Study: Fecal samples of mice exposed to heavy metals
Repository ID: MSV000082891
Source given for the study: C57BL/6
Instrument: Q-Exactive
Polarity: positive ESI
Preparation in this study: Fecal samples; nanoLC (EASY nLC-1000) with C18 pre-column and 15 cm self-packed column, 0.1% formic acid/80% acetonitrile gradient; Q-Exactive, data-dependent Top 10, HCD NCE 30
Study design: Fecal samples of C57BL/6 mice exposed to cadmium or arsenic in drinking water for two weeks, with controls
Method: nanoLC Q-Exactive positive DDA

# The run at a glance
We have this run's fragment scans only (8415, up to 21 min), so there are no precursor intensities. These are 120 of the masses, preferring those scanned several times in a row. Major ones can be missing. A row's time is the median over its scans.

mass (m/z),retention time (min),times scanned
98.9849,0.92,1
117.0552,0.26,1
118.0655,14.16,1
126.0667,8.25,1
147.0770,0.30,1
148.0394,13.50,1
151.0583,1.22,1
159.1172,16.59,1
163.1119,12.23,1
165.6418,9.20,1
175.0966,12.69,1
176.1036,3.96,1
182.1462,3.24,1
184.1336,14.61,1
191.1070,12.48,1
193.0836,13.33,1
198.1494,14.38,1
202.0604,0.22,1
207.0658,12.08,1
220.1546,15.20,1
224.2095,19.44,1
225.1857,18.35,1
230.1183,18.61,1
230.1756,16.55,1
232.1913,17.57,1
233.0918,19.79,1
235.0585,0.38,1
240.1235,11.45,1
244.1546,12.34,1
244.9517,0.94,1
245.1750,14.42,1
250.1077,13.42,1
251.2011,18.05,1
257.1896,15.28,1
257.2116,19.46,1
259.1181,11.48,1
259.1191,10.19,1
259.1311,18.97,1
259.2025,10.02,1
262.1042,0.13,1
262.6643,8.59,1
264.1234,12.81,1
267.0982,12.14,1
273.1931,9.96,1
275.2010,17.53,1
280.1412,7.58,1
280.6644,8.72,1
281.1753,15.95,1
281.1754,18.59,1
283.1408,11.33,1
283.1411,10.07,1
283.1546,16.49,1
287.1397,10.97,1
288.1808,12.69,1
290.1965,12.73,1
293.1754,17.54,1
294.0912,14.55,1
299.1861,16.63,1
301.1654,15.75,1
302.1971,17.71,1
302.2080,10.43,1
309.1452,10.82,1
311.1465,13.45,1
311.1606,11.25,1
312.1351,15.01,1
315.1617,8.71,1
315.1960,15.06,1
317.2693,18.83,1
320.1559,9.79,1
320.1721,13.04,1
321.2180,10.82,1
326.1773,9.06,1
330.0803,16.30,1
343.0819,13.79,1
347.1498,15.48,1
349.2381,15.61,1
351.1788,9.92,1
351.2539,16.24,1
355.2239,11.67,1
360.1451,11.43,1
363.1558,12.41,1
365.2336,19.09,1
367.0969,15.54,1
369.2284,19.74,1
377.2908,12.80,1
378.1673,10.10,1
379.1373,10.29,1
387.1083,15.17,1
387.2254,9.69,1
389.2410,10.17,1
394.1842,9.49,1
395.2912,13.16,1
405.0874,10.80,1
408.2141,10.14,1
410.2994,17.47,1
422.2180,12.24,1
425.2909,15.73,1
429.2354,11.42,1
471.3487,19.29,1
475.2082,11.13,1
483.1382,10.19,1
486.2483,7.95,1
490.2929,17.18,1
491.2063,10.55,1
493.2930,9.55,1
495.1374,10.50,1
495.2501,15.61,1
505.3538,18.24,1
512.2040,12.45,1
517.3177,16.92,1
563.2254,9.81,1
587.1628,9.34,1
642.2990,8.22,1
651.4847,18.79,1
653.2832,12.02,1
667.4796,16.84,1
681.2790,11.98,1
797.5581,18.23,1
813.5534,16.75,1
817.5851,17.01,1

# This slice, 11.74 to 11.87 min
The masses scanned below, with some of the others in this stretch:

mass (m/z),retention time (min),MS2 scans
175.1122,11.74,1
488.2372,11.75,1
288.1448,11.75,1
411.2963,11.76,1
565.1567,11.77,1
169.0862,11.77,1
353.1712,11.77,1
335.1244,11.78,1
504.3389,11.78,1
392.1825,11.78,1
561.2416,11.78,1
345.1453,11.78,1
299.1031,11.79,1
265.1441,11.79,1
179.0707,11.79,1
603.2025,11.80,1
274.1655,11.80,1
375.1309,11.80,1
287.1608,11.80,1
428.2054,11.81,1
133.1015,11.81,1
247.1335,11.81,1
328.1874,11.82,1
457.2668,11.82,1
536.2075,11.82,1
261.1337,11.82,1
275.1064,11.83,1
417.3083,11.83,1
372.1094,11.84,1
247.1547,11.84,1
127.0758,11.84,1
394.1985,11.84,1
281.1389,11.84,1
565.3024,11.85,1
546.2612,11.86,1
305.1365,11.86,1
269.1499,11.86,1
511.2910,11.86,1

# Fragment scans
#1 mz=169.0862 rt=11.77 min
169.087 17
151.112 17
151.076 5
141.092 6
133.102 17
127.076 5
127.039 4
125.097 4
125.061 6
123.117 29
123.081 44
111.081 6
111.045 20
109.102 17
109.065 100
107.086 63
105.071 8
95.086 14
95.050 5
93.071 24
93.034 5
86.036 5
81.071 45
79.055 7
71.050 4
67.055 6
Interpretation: The ion is C9H13O3+. Possibly formed in the source.
Peak formulas, by exact mass:
67.055 C5H7+
71.050 C4H7O+ (loss of C5H6O2)
79.055 C6H7+ (loss of C3H6O3)
81.071 C6H9+ (loss of C3H4O3)
93.034 C6H5O+ (loss of C3H8O2)
93.071 C7H9+ (loss of C2H4O3)
95.050 C6H7O+ (loss of C3H6O2)
95.086 C7H11+ (loss of C2H2O3)
105.071 C8H9+ (loss of CH2O2 + H2O)
107.086 C8H11+ (loss of CH2O3)
109.065 C7H9O+ (loss of C2H4O2)
111.045 C6H7O2+ (loss of C3H6O)
111.081 C7H11O+ (loss of C2H2O2)
123.081 C8H11O+ (loss of CH2O2)
125.061 C7H9O2+ (loss of C2H4O)
125.097 C8H13O+ (loss of CO2)
127.039 C6H7O3+ (loss of C3H6)
127.076 C7H11O2+ (loss of C2H2O)
141.092 C8H13O2+ (loss of CO)
151.076 C9H11O2+ (loss of H2O)
169.087 C9H13O3+ (precursor)

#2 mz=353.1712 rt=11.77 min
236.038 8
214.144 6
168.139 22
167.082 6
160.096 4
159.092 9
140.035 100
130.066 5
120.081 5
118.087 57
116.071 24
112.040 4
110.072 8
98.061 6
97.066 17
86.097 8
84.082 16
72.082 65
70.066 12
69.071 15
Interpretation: Likely formula C17H24N2O6 ([M+H]+, ion C17H25N2O6+). Likely class: Carboxylic acids and derivatives.
Candidates for C17H24N2O6 [M+H]+, with the chance of each:
CC(C)C(C(=O)O)N(C(=O)CCCCCO)C(=O)c1cccnc1O (in silico), p=13%
other, p=87%
Peak formulas, by exact mass:
69.071 C5H9+
70.066 C4H8N+
72.082 C4H10N+
84.082 C5H10N+
86.097 C5H12N+
97.066 C6H9O+
98.061 C5H8NO+
112.040 C5H6NO2+
116.071 C5H10NO2+
118.087 C5H12NO2+
120.081 C8H10N+
130.066 C9H8N+
140.035 C6H6NO3+
159.092 C10H11N2+
167.082 C8H11N2O2+
168.139 C10H18NO+
214.144 C11H20NO3+

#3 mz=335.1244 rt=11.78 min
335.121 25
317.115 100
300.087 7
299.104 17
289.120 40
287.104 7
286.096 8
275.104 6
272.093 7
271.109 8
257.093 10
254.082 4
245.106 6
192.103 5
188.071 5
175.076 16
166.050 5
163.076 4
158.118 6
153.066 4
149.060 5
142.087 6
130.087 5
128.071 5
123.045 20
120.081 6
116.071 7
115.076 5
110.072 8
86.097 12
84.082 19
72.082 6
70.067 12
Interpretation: Ion formula probably C16H19N2O6+.
Peak formulas, by exact mass:
72.082 C4H10N+
84.082 C5H10N+
86.097 C5H12N+
115.076 C6H11O2+
116.071 C5H10NO2+
120.081 C8H10N+
123.045 C7H7O2+
128.071 C6H10NO2+
130.087 C6H12NO2+
142.087 C7H12NO2+
149.060 C9H9O2+
153.066 C7H9N2O2+
163.076 C10H11O2+
166.050 C8H8NO3+
175.076 C11H11O2+
188.071 C11H10NO2+
192.103 C11H14NO2+
254.082 C15H12NO3+
257.093 C14H13N2O3+ (loss of C2H6O3)
271.109 C15H15N2O3+ (loss of CH2O2 + H2O)
272.093 C15H14NO4+ (loss of CH5NO2)
275.104 C14H15N2O4+ (loss of C2H4O2)
287.104 C15H15N2O4+ (loss of CH4O2)
289.120 C15H17N2O4+ (loss of CH2O2)
299.104 C16H15N2O4+ (loss of 2 H2O)
300.087 C16H14NO5+ (loss of H2O + NH3)
317.115 C16H17N2O5+ (loss of H2O)

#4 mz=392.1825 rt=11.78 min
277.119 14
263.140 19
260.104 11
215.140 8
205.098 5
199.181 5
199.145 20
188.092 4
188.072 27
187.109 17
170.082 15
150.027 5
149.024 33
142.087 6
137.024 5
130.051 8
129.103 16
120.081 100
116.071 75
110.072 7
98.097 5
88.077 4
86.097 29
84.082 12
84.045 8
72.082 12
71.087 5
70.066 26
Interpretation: Likely formula C19H25N3O6 ([M+H]+, ion C19H26N3O6+). Likely class: Carboxylic acids and derivatives.
Peak formulas, by exact mass:
70.066 C4H8N+
71.087 C5H11+
72.082 C4H10N+
84.045 C4H6NO+
84.082 C5H10N+
86.097 C5H12N+
88.077 C4H10NO+
98.097 C6H12N+
110.072 C5H8N3+
116.071 C5H10NO2+
120.081 C8H10N+
129.103 C6H13N2O+
130.051 C5H8NO3+
137.024 C7H5O3+
142.087 C7H12NO2+
149.024 C8H5O3+
170.082 C8H12NO3+
187.109 C8H15N2O3+
188.072 C11H10NO2+
188.092 C8H14NO4+
199.145 C10H19N2O2+
205.098 C11H13N2O2+
215.140 C10H19N2O3+
260.104 C13H14N3O3+
263.140 C14H19N2O3+
277.119 C14H17N2O4+

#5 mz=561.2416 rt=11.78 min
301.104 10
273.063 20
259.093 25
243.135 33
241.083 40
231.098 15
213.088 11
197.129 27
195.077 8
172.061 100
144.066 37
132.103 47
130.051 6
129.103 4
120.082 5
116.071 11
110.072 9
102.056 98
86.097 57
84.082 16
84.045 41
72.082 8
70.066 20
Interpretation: Likely formula C23H36N4O12 ([M+H]+, ion C23H37N4O12+). Likely class: Polypeptides.
Candidates for C23H36N4O12 [M+H]+, with the chance of each:
CCC(C)C(NC(=O)C(CCC(=O)O)NC(=O)C(CCC(=O)O)NC(=O)C(CCC(=O)O)NC(C)=O)C(=O)O (in silico), p=17%
other, p=83%
Peak formulas, by exact mass:
70.066 C4H8N+
72.082 C4H10N+
84.045 C4H6NO+
84.082 C5H10N+
86.097 C5H12N+
102.056 C4H8NO2+
110.072 C5H8N3+
116.071 C5H10NO2+
120.082 C8H10N+
129.103 C6H13N2O+
130.051 C5H8NO3+
132.103 C6H14NO2+
144.066 C6H10NO3+
172.061 C7H10NO4+
195.077 C9H11N2O3+
197.129 C10H17N2O2+
213.088 C9H13N2O4+
231.098 C9H15N2O5+
241.083 C10H13N2O5+
243.135 C11H19N2O4+
259.093 C10H15N2O6+
301.104 C12H17N2O7+

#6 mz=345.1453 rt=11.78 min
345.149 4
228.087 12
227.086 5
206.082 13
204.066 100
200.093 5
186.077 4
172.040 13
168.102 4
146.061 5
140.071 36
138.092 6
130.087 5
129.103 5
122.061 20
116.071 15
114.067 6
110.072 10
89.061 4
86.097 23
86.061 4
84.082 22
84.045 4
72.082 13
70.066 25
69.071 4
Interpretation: Ion formula probably C18H21N2O5+. Another ion of the same compound would help confirm this.
Peak formulas, by exact mass:
69.071 C5H9+
70.066 C4H8N+
72.082 C4H10N+
84.045 C4H6NO+
84.082 C5H10N+
86.061 C4H8NO+
86.097 C5H12N+
116.071 C5H10NO2+
122.061 C7H8NO+
129.103 C6H13N2O+
130.087 C6H12NO2+
138.092 C8H12NO+
140.071 C7H10NO2+
146.061 C9H8NO+
168.102 C9H14NO2+
172.040 C10H6NO2+
186.077 C8H12NO4+
200.093 C9H14NO4+
204.066 C11H10NO3+
206.082 C11H12NO3+
228.087 C10H14NO5+
345.149 C18H21N2O5+ (precursor)

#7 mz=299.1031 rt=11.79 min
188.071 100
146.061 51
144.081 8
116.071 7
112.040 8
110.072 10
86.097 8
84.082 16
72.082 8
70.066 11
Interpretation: Ion formula probably C16H15N2O4+. Another ion of the same compound would help confirm this.
Peak formulas, by exact mass:
70.066 C4H8N+
112.040 C5H6NO2+
144.081 C10H10N+
146.061 C9H8NO+
188.071 C11H10NO2+

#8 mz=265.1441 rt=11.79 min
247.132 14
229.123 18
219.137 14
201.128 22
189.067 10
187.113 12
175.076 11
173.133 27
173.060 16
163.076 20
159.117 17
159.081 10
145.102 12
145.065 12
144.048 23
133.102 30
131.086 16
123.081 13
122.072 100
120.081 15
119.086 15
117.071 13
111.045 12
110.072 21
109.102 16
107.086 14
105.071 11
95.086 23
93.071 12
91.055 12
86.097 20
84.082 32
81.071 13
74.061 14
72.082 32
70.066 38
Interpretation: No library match. Formula: undetermined. Mass differences fit 2 H2O to 229.123, CH2O2 + H2O to 201.128, C5H8O4 to 133.102, C6H10O4 to 119.086. By mass alone: 173.133 C13H17+, 159.117 C12H15+, 145.102 C11H13+, 133.102 C10H13+, 131.086 C10H11+, 123.081 C8H11O+, 122.072 C6H8N3+, 120.081 C8H10N+, 119.086 C9H11+, 117.071 C9H9+, 111.045 C6H7O2+, 110.072 C5H8N3+, 109.102 C8H13+, 107.086 C8H11+, 105.071 C8H9+, 95.086 C7H11+, 93.071 C7H9+, 91.055 C7H7+, 86.097 C5H12N+, 84.082 C5H10N+, 81.071 C6H9+, 74.061 C3H8NO+, 72.082 C4H10N+, 70.066 C4H8N+. Commonly read as 120.081 (phenylalanine immonium), 110.072 (histidine immonium), 86.097 (leucine or isoleucine immonium), though other structures fit.

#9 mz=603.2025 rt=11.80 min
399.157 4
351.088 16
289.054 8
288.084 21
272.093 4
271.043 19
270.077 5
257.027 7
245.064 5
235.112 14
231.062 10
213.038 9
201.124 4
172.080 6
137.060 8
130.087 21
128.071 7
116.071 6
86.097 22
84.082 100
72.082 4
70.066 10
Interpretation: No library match. Formula: undetermined. By mass alone: 130.087 C6H12NO2+, 128.071 C6H10NO2+, 116.071 C5H10NO2+, 86.097 C5H12N+, 84.082 C5H10N+, 70.066 C4H8N+. Commonly read as 86.097 (leucine or isoleucine immonium), 84.082 (lysine or pipecolate immonium), though other structures fit.

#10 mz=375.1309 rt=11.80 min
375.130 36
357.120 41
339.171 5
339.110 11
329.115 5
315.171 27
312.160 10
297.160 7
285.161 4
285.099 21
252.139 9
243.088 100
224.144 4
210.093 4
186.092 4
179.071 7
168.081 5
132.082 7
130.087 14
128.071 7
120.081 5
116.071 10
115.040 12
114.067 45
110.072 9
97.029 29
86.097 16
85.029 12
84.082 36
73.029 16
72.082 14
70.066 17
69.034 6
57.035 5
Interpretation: Likely formula C17H18N4O6 ([M+H]+, ion C17H19N4O6+). Likely class: Pteridines and derivatives.
Candidates for C17H18N4O6 [M+H]+, with the chance of each:
Vitamin B2 aldehyde, Cc1cc2nc3c(=O)[nH]c(=O)nc-3n(CC(O)C(O)C(O)C=O)c2cc1C, p=26%
Cc1cc2nc3c(=O)[nH]c(=O)nc-3n(CC3OC(O)C(O)C3O)c2cc1C, p=8%
other, p=66%
Peak formulas, by exact mass:
57.035 C3H5O+
69.034 C4H5O+
70.066 C4H8N+
72.082 C4H10N+
73.029 C3H5O2+
84.082 C5H10N+
85.029 C4H5O2+
86.097 C5H12N+
97.029 C5H5O2+
110.072 C5H8N3+
114.067 C4H8N3O+
115.040 C5H7O3+
120.081 C8H10N+
128.071 C6H10NO2+
130.087 C6H12NO2+
132.082 C9H10N+
168.081 C12H10N+
179.071 C10H11O3+
186.092 C12H12NO+
210.093 C14H12NO+
224.144 C16H18N+
243.088 C12H11N4O2+
285.099 C14H13N4O3+ (loss of C3H6O3)
339.110 C17H15N4O4+ (loss of 2 H2O)
357.120 C17H17N4O5+ (loss of H2O)
375.130 C17H19N4O6+ (precursor)

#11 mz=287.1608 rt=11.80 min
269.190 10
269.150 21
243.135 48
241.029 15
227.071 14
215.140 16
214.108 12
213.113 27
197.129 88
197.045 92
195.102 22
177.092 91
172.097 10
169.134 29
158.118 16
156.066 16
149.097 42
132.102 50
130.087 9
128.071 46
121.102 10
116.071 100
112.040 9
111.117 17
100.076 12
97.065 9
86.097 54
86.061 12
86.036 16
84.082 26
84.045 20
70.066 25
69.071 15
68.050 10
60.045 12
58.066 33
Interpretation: Ion formula probably C13H23N2O5+.
Peak formulas, by exact mass:
58.066 C3H8N+
60.045 C2H6NO+
68.050 C4H6N+
69.071 C5H9+
70.066 C4H8N+
84.045 C4H6NO+
84.082 C5H10N+
86.061 C4H8NO+
86.097 C5H12N+
97.065 C6H9O+
100.076 C5H10NO+
111.117 C8H15+
112.040 C5H6NO2+
116.071 C5H10NO2+
121.102 C9H13+
128.071 C6H10NO2+
130.087 C6H12NO2+
132.102 C6H14NO2+
149.097 C10H13O+
156.066 C7H10NO3+
158.118 C8H16NO2+
169.134 C9H17N2O+
172.097 C8H14NO3+
177.092 C11H13O2+
195.102 C11H15O3+ (loss of C2H8N2O2)
197.129 C10H17N2O2+ (loss of C3H6O3)
213.113 C11H17O4+ (loss of C2H6N2O)
214.108 C10H16NO4+ (loss of C3H7NO)
215.140 C10H19N2O3+ (loss of C3H4O2)
243.135 C11H19N2O4+ (loss of C2H4O)
269.150 C13H21N2O4+ (loss of H2O)

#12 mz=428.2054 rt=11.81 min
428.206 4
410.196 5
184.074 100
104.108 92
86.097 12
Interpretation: Lipid LPC 9:1;O2 (C17H34NO9P, [M+H]+); chains and positions are not fixed.
Peak formulas, by exact mass:
86.097 C5H12N+
104.108 C5H14NO+
184.074 C5H15NO4P+
410.196 C17H33NO8P+ (loss of H2O)
428.206 C17H35NO9P+ (precursor)

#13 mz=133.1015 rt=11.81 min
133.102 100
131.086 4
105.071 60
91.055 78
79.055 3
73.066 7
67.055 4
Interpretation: The ion is C10H13+.
Peak formulas, by exact mass:
67.055 C5H7+ (loss of C5H6)
79.055 C6H7+ (loss of C4H6)
91.055 C7H7+ (loss of C3H6)
105.071 C8H9+ (loss of C2H4)
133.102 C10H13+ (precursor)

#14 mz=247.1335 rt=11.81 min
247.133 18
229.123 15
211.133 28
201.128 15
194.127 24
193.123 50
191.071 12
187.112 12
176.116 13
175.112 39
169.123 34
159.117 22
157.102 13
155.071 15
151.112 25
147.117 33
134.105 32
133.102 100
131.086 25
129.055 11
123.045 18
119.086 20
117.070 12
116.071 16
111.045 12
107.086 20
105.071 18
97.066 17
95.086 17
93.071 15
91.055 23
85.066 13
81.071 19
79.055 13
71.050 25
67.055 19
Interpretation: Formula only (level 4): ion C15H19O3+; adduct uncertain.
Peak formulas, by exact mass:
67.055 C5H7+
71.050 C4H7O+
79.055 C6H7+
81.071 C6H9+
85.066 C5H9O+
91.055 C7H7+
93.071 C7H9+
95.086 C7H11+
97.066 C6H9O+
105.071 C8H9+
107.086 C8H11+
111.045 C6H7O2+
117.070 C9H9+
119.086 C9H11+
123.045 C7H7O2+
129.055 C6H9O3+
131.086 C10H11+
133.102 C10H13+
147.117 C11H15+
151.112 C10H15O+ (loss of C5H4O2)
155.071 C8H11O3+ (loss of C7H8)
157.102 C12H13+ (loss of C3H6O3)
159.117 C12H15+ (loss of C3H4O3)
175.112 C12H15O+ (loss of C3H4O2)
187.112 C13H15O+ (loss of C2H4O2)
191.071 C11H11O3+ (loss of C4H8)
193.123 C12H17O2+ (loss of C3H2O)
201.128 C14H17O+ (loss of CH2O2)
229.123 C15H17O2+ (loss of H2O)
247.133 C15H19O3+ (precursor)

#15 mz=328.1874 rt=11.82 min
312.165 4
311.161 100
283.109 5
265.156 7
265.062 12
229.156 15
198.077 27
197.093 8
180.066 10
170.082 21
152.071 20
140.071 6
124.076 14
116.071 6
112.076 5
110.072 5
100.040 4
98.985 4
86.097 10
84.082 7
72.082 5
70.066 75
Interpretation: The ion is C15H26N3O5+.
Peak formulas, by exact mass:
70.066 C4H8N+
72.082 C4H10N+
84.082 C5H10N+
86.097 C5H12N+
100.040 C4H6NO2+
110.072 C5H8N3+
112.076 C6H10NO+
116.071 C5H10NO2+
124.076 C7H10NO+
140.071 C7H10NO2+
152.071 C8H10NO2+
170.082 C8H12NO3+
180.066 C9H10NO3+
197.093 C9H13N2O3+
198.077 C9H12NO4+
229.156 C11H21N2O3+ (loss of C4H5NO2)
265.156 C14H21N2O3+ (loss of CH5NO2)
311.161 C15H23N2O5+ (loss of NH3)

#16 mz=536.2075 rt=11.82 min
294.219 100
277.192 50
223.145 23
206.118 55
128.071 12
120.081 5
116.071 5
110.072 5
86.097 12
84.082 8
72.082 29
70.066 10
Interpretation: Likely formula C25H33N3O8S ([M+H]+, ion C25H34N3O8S+).
Peak formulas, by exact mass:
70.066 C4H8N+
72.082 C4H10N+
84.082 C5H10N+
86.097 C5H12N+
110.072 C5H8N3+
116.071 C5H10NO2+
120.081 C8H10N+
128.071 C6H10NO2+
206.118 C12H16NO2+
223.145 C12H19N2O2+
277.192 C16H25N2O2+
294.219 C16H28N3O2+

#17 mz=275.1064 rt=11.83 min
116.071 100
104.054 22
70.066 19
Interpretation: Likely formula C11H18N2O4S ([M+H]+, ion C11H19N2O4S+). Likely class: Carboxylic acids and derivatives.
Candidates for C11H18N2O4S [M+H]+, with the chance of each:
CSCCC(NC=O)C(=O)N1CCCC1C(=O)O (in silico), p=23%
other, p=77%
Peak formulas, by exact mass:
70.066 C4H8N+
104.054 C4H10NS+
116.071 C5H10NO2+

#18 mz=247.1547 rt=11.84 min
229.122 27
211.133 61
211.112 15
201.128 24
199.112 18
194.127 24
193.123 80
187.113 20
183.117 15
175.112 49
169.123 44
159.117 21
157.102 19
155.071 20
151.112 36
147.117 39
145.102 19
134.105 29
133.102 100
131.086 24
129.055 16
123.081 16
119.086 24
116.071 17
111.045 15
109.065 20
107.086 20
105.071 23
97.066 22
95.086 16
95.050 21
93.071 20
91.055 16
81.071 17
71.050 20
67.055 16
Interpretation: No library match. Formula: undetermined. Mass differences fit 2 H2O to 211.133, 3 H2O to 193.123. By mass alone: 129.055 C6H9O3+, 97.066 C6H9O+, 95.086 C7H11+, 81.071 C6H9+, 71.050 C4H7O+, 67.055 C5H7+.

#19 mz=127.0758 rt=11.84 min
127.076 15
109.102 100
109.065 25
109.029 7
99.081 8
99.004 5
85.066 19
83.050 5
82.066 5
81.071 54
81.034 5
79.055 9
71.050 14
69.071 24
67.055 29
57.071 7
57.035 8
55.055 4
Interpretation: Likely formula C7H10O2 ([M+H]+, ion C7H11O2+).
Peak formulas, by exact mass:
55.055 C4H7+ (loss of C3H4O2)
57.035 C3H5O+ (loss of C4H6O)
57.071 C4H9+ (loss of C3H2O2)
67.055 C5H7+ (loss of C2H4O2)
69.071 C5H9+ (loss of C2H2O2)
71.050 C4H7O+ (loss of C3H4O)
79.055 C6H7+ (loss of CH4O2)
81.034 C5H5O+ (loss of C2H6O)
81.071 C6H9+ (loss of CH2O2)
83.050 C5H7O+ (loss of C2H4O)
85.066 C5H9O+ (loss of C2H2O)
99.081 C6H11O+ (loss of CO)
109.065 C7H9O+ (loss of H2O)
127.076 C7H11O2+ (precursor)

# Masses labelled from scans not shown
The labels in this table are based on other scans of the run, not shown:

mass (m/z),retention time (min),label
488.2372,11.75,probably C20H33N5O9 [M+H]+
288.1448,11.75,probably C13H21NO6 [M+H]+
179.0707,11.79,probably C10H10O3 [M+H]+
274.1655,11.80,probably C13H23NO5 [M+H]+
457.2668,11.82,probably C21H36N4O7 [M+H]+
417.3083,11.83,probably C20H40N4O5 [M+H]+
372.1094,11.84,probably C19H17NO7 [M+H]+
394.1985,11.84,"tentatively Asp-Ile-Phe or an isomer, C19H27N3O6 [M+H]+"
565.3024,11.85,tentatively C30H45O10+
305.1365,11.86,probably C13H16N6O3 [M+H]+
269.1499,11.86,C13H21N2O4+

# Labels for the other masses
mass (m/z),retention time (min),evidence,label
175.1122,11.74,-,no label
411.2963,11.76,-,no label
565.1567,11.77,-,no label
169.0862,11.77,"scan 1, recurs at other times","C9H13O3+ (perhaps background, or a peak's tail)"
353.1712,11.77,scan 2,probably C17H24N2O6 [M+H]+
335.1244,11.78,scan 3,tentatively C16H19N2O6+
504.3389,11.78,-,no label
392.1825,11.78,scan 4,probably C19H25N3O6 [M+H]+
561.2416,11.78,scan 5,probably C23H36N4O12 [M+H]+
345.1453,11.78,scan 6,tentatively C18H21N2O5+
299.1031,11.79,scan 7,tentatively C16H15N2O4+
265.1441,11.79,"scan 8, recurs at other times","no label (perhaps background, or a peak's tail)"
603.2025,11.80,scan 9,no label
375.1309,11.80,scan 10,probably C17H18N4O6 [M+H]+
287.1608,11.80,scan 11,tentatively C13H23N2O5+
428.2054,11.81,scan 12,"LPC 9:1;O2, C17H34NO9P [M+H]+"
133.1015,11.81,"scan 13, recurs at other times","C10H13+ (perhaps background, or a peak's tail)"
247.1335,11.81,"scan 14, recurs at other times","C15H19O3+ (perhaps background, or a peak's tail)"
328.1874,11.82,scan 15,C15H26N3O5+
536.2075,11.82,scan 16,probably C25H33N3O8S [M+H]+
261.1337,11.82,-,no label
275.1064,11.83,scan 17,probably C11H18N2O4S [M+H]+
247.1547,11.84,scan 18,no label
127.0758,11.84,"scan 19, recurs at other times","probably C7H10O2 [M+H]+ (perhaps background, or a peak's tail)"
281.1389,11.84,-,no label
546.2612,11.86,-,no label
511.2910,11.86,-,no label